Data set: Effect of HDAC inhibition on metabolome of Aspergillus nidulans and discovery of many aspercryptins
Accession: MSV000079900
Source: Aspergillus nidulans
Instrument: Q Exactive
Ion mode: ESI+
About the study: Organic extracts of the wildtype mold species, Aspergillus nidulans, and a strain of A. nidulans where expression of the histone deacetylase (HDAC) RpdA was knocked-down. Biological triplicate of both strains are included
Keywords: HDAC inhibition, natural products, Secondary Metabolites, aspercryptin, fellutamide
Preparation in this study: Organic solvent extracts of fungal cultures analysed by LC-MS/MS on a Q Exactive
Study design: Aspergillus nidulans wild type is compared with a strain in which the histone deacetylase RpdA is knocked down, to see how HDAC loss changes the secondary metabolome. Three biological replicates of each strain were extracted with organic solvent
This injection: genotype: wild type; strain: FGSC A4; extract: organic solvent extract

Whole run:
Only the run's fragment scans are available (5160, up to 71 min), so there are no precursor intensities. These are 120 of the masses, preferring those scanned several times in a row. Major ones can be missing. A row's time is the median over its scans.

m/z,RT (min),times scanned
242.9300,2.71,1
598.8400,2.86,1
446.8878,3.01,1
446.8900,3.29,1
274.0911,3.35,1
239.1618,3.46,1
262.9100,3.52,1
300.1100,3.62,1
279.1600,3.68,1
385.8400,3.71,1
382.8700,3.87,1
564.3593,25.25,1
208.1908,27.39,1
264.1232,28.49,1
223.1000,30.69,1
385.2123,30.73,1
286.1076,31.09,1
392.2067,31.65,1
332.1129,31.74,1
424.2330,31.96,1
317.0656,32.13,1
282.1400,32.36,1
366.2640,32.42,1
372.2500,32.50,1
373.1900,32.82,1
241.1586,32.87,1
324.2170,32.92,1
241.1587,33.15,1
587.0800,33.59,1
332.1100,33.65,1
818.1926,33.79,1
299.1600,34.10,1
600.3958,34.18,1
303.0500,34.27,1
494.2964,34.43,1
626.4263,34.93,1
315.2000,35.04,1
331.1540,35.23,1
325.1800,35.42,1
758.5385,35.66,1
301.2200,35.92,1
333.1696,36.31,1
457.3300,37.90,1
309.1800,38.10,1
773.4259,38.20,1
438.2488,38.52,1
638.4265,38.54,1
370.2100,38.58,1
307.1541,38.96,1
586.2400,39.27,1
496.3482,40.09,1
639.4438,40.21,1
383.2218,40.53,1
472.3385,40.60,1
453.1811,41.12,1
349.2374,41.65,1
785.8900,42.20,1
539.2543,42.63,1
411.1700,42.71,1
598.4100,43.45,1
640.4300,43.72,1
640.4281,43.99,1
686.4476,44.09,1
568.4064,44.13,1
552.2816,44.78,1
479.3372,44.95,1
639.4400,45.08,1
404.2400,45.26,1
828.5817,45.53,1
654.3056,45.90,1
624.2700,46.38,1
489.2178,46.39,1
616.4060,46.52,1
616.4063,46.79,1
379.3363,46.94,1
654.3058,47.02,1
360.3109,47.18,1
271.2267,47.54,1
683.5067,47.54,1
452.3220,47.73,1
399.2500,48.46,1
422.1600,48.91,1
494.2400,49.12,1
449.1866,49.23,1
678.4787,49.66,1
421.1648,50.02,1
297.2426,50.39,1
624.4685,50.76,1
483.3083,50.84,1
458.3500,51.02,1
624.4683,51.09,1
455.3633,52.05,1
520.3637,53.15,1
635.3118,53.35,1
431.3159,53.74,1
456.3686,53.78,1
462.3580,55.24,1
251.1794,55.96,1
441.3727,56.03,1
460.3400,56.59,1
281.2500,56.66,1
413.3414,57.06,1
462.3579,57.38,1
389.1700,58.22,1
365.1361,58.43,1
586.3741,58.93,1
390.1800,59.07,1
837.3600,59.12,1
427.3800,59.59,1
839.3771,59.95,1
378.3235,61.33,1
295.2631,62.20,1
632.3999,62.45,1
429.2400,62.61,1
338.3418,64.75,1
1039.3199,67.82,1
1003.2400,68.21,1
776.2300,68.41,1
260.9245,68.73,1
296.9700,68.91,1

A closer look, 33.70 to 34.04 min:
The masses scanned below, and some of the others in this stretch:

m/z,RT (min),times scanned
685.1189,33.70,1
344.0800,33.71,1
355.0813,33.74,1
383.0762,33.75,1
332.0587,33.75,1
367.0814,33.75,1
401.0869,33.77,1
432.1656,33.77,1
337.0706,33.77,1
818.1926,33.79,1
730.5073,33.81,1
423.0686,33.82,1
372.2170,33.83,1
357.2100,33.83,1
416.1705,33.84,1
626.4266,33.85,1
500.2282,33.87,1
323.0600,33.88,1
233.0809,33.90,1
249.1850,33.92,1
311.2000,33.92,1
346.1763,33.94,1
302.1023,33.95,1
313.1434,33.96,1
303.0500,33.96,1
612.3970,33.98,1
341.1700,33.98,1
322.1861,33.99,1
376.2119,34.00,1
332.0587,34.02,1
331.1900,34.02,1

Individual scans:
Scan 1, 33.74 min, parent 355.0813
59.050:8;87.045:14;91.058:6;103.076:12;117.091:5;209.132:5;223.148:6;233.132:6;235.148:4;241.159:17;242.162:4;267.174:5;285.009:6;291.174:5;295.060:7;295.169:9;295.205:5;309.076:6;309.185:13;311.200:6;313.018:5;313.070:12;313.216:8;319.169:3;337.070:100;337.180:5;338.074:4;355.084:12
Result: Likely formula C19H14O7 ([M+H]+, ion C19H15O7+). Confidence 0.97.
Peaks: 59.050 C3H7O+; 87.045 C4H7O2+; 295.060 C17H11O5+; 309.076 C18H13O5+; 313.070 C17H13O6+; 337.070 C19H13O6+; 355.084 precursor

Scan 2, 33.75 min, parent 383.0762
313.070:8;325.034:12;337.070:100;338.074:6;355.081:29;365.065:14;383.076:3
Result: The ion is C20H15O8+. Confidence 0.98.
Peaks: 313.070 C17H13O6+; 325.034 C17H9O7+; 337.070 C19H13O6+; 355.081 C19H15O7+; 365.065 C20H13O7+; 383.076 precursor

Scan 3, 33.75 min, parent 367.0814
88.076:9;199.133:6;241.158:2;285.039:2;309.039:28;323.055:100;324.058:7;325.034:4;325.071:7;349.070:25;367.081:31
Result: Likely formula C20H14O7 ([M+H]+, ion C20H15O7+). Confidence 0.75.
Peaks: 309.039 C17H9O6+; 323.055 C18H11O6+; 325.034 C17H9O7+; 325.071 C18H13O6+; 349.070 C20H13O6+; 367.081 precursor
Possible structures for C20H14O7 [M+H]+ (probability): CC12CC=CC(O1)c1c(cc3c(c1O)C(=O)c1c(O)cc(O)cc1C3=O)O2: 20%; other: 80%

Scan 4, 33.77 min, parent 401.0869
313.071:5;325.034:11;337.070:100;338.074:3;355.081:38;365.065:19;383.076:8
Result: The ion is C20H17O9+. Confidence 1.00. Class: Anthracenes.
Peaks: 313.071 C17H13O6+; 325.034 C17H9O7+; 337.070 C19H13O6+; 355.081 C19H15O7+; 365.065 C20H13O7+; 383.076 C20H15O8+

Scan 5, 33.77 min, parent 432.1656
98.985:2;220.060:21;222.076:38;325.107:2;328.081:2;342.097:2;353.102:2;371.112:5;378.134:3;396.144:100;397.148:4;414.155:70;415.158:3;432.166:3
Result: Likely formula C22H25NO8 ([M+H]+, ion C22H26NO8+). Confidence 0.86.
Peaks: 220.060 C11H10NO4+; 222.076 C11H12NO4+; 371.112 C20H19O7+; 396.144 C22H22NO6+; 414.155 C22H24NO7+; 432.166 precursor

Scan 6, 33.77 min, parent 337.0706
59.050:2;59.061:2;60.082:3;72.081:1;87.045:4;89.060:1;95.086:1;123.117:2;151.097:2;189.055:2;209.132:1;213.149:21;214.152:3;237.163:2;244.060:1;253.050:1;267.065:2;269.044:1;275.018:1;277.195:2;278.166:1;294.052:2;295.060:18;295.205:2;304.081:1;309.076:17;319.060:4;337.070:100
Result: Elutes with scan 1, and together they fit one molecule, C19H14O7, as [M+H]+ there and [M+H-H2O]+ here. The ion is then C19H13O6+.
Peaks: 189.055 C11H9O3+; 253.050 C15H9O4+; 267.065 C16H11O4+; 269.044 C15H9O5+; 295.060 C17H11O5+; 309.076 C18H13O5+; 319.060 C19H11O5+; 337.070 precursor

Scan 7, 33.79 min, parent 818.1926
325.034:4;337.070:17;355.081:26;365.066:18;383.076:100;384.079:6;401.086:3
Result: Likely formula C20H16O9 ([2M+NH4]+, ion C40H36NO18+). Another ion of the same compound would help confirm this. Confidence 0.91.
Peaks: 337.070 C19H13O6+; 355.081 C19H15O7+; 365.066 C20H13O7+; 383.076 C20H15O8+

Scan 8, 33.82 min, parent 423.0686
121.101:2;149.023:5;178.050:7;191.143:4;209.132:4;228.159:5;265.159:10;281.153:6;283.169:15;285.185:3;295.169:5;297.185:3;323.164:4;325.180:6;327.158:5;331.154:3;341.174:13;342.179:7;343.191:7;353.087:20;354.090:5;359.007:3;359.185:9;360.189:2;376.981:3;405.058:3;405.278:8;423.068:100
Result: The ion is C20H16NaO9+. Another ion of the same compound would help confirm this.

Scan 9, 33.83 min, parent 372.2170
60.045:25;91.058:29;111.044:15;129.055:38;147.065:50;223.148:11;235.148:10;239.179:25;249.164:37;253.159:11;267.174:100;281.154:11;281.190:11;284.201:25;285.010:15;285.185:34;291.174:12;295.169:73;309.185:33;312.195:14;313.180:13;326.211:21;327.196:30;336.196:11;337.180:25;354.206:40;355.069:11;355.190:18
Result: The ion is C22H30NO4+. Confidence 0.99.
Peaks: 60.045 C2H6NO+; 111.044 C6H7O2+; 129.055 C6H9O3+; 147.065 C6H11O4+; 223.148 C17H19+; 235.148 C18H19+; 239.179 C18H23+; 249.164 C19H21+; 253.159 C18H21O+; 267.174 C19H23O+; 281.154 C19H21O2+; 281.190 C20H25O+; 284.201 C19H26NO+; 285.185 C19H25O2+; 291.174 C21H23O+; 295.169 C20H23O2+; 309.185 C21H25O2+; 313.180 C20H25O3+; 326.211 C21H28NO2+; 327.196 C21H27O3+; 336.196 C22H26NO2+; 337.180 C22H25O3+; 354.206 C22H28NO3+; 355.190 C22H27O4+

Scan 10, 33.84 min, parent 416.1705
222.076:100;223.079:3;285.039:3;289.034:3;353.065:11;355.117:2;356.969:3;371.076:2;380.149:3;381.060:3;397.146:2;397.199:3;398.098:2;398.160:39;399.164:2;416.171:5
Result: Best ion formula, uncertain: C22H26NO7+. Confidence 0.89.
Peaks: 222.076 C11H12NO4+; 398.160 C22H24NO6+; 416.171 precursor

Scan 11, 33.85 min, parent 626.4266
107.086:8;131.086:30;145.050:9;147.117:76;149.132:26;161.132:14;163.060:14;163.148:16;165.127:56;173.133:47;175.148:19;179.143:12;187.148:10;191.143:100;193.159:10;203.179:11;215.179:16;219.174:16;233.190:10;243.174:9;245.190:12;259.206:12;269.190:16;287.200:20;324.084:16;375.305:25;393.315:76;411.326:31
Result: Likely formula C34H56O9 ([M+NH4]+, ion C34H60NO9+). Confidence 0.77.
Peaks: 107.086 C8H11+; 131.086 C10H11+; 145.050 C6H9O4+; 147.117 C11H15+; 149.132 C11H17+; 161.132 C12H17+; 163.060 C6H11O5+; 163.148 C12H19+; 165.127 C11H17O+; 173.133 C13H17+; 175.148 C13H19+; 179.143 C12H19O+; 187.148 C14H19+; 191.143 C13H19O+; 193.159 C13H21O+; 203.179 C15H23+; 215.179 C16H23+; 219.174 C15H23O+; 233.190 C16H25O+; 243.174 C17H23O+; 245.190 C17H25O+; 259.206 C18H27O+; 269.190 C19H25O+; 287.200 C19H27O2+; 324.084 C15H16O8+•

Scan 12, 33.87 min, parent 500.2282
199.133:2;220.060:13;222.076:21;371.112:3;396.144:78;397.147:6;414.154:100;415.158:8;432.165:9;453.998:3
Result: Likely formula C27H33NO8 ([M+H]+, ion C27H34NO8+). Confidence 0.72.
Peaks: 220.060 C11H10NO4+; 222.076 C11H12NO4+; 396.144 C22H22NO6+; 414.154 C22H24NO7+; 432.165 C22H26NO8+

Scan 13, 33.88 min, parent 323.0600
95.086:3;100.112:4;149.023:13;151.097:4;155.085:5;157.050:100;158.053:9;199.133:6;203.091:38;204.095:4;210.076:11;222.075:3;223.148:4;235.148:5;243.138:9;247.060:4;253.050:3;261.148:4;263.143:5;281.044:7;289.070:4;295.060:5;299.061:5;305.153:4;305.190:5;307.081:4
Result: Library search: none. Candidate ion formulas, none certain: C10H12N4NaO7+ 0.30; C11H15O11+ 0.09. Low-mass fragments fit 155.085 C12H11+.

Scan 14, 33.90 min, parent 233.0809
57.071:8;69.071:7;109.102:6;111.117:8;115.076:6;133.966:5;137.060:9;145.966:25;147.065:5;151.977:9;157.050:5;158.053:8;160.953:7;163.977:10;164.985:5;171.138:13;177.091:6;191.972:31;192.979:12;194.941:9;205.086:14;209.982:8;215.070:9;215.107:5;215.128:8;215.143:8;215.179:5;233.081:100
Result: Best ion formula, uncertain: C13H13O4+.

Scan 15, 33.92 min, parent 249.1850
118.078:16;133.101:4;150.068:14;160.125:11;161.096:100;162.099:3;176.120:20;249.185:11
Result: The ion is C16H25O2+. Confidence 0.98.
Peaks: 118.078 C9H10+•; 133.101 C10H13+; 150.068 C9H10O2+•; 160.125 C12H16+•; 161.096 C11H13O+; 176.120 C12H16O+•; 249.185 precursor

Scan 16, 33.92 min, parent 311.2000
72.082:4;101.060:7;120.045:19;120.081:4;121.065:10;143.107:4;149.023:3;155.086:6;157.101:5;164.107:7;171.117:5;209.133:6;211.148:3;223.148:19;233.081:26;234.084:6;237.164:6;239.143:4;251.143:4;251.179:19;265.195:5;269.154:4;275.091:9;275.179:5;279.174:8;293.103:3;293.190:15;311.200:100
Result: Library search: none. No formula scored well. Losses from the precursor: H2O to 293.190, CH4O to 279.174, 2 H2O to 275.179, C2H4O2 to 251.179. Low-mass fragments fit 171.117 C13H15+, 157.101 C12H13+, 155.086 C12H11+, 121.065 C8H9O+, 120.081 C8H10N+, 101.060 C5H9O2+, 72.082 C4H10N+. Commonly read as 120.081 (phenylalanine immonium), though other structures fit.

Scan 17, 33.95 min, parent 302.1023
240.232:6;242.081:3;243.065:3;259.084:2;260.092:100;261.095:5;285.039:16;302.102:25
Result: Formula only (level 4): C16H15NO5, [M+H]+.
Peaks: 260.092 C14H14NO4+; 302.102 precursor

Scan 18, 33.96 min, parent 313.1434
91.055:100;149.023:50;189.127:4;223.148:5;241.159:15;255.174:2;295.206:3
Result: The ion is C19H21O4+. Confidence 1.00. Class: Benzene and substituted derivatives.
Peaks: 91.055 C7H7+; 149.023 C8H5O3+; 223.148 C17H19+; 241.159 C17H21O+

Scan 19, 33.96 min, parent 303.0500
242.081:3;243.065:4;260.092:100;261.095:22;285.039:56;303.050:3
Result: The ion is C15H11O7+. Much of the strong signal is not assigned to this ion.

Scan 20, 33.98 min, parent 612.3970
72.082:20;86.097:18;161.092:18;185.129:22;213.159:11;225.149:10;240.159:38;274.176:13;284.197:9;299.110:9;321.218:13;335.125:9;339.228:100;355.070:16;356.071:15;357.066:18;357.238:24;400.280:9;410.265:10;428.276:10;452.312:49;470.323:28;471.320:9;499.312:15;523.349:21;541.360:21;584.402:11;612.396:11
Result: Likely formula C30H53N5O8 ([M+H]+, ion C30H54N5O8+). Confidence 1.00. Class: Peptidomimetics.
Peaks: 72.082 C4H10N+; 86.097 C5H12N+; 161.092 C6H13N2O3+; 185.129 C9H17N2O2+; 225.149 C13H21O3+; 240.159 C13H22NO3+; 274.176 C12H24N3O4+; 284.197 C14H26N3O3+; 321.218 C18H29N2O3+; 335.125 C16H19N2O6+; 357.238 C16H31N5O4+•; 410.265 C21H36N3O5+; 428.276 C21H38N3O6+; 452.312 C24H42N3O5+; 470.323 C24H44N3O6+; 471.320 C23H43N4O6+; 499.312 C24H43N4O7+; 523.349 C27H47N4O6+; 541.360 C27H49N4O7+; 584.402 C29H54N5O7+; 612.396 precursor

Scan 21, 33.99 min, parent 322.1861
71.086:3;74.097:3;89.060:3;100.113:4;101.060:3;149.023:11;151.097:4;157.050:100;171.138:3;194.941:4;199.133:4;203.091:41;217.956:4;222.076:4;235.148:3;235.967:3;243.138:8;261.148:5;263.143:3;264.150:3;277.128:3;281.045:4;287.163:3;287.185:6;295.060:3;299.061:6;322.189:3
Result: Likely formula C14H24O7 ([M+NH4]+, ion C14H28NO7+). Confidence 0.73.
Peaks: 149.023 C8H5O3+; 157.050 C7H9O4+; 203.091 C9H15O5+; 322.189 precursor

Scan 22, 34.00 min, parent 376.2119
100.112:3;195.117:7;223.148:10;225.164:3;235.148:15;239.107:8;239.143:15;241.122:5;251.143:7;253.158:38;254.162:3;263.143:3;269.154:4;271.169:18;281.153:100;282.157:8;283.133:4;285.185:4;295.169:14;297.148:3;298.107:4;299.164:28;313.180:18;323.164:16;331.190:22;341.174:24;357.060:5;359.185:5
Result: The ion is C21H30NO5+. Confidence 0.99.
Peaks: 195.117 C15H15+; 223.148 C17H19+; 235.148 C18H19+; 239.143 C17H19O+; 241.122 C16H17O2+; 251.143 C18H19O+; 253.158 C18H21O+; 271.169 C18H23O2+; 281.153 C19H21O2+; 285.185 C19H25O2+; 295.169 C20H23O2+; 299.164 C19H23O3+; 313.180 C20H25O3+; 323.164 C21H23O3+; 331.190 C20H27O4+; 341.174 C21H25O4+; 359.185 C21H27O5+

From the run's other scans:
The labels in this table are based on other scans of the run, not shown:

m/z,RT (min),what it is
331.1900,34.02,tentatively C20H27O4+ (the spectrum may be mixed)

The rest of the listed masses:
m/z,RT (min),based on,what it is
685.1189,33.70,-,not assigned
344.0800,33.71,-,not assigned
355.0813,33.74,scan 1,probably C19H14O7 [M+H]+
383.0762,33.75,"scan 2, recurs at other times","C20H15O8+ (perhaps background, or a peak's tail)"
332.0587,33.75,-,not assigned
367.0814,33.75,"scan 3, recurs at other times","probably C20H14O7 [M+H]+ (perhaps background, or a peak's tail)"
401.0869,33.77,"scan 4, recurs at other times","C20H17O9+ (perhaps background, or a peak's tail)"
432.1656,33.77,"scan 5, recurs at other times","probably C22H25NO8 [M+H]+ (perhaps background, or a peak's tail)"
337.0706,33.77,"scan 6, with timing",probably [M+H-H2O]+ of the molecule that gives 355.0813 (C19H14O7)
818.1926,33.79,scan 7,probably C20H16O9 [2M+NH4]+
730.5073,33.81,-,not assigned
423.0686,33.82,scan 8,probably C20H16NaO9+
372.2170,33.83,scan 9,C22H30NO4+
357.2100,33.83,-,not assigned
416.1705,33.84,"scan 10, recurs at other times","tentatively C22H26NO7+ (perhaps background, or a peak's tail)"
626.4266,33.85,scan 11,probably C34H56O9 [M+NH4]+
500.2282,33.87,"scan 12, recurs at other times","probably C27H33NO8 [M+H]+ (perhaps background, or a peak's tail)"
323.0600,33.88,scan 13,not assigned
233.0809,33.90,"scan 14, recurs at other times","tentatively C13H13O4+ (perhaps background, or a peak's tail)"
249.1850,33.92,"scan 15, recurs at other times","C16H25O2+ (perhaps background, or a peak's tail)"
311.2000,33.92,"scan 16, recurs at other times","not assigned (perhaps background, or a peak's tail)"
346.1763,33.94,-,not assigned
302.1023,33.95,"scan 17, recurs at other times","probably C16H15NO5 [M+H]+ (perhaps background, or a peak's tail)"
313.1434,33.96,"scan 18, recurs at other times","C19H21O4+ (perhaps background, or a peak's tail)"
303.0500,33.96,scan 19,probably C15H11O7+ (the spectrum may be mixed)
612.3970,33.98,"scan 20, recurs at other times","probably C30H53N5O8 [M+H]+ (perhaps background, or a peak's tail)"
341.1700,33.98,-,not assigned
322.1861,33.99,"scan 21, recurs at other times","probably C14H24O7 [M+NH4]+ (perhaps background, or a peak's tail)"
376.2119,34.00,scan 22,C21H30NO5+
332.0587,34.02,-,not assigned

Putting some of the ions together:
- At 33.74 min, 2 masses probably come from one molecule, C19H14O7: 355.0813 [M+H]+ and 337.0706 [M+H-H2O]+.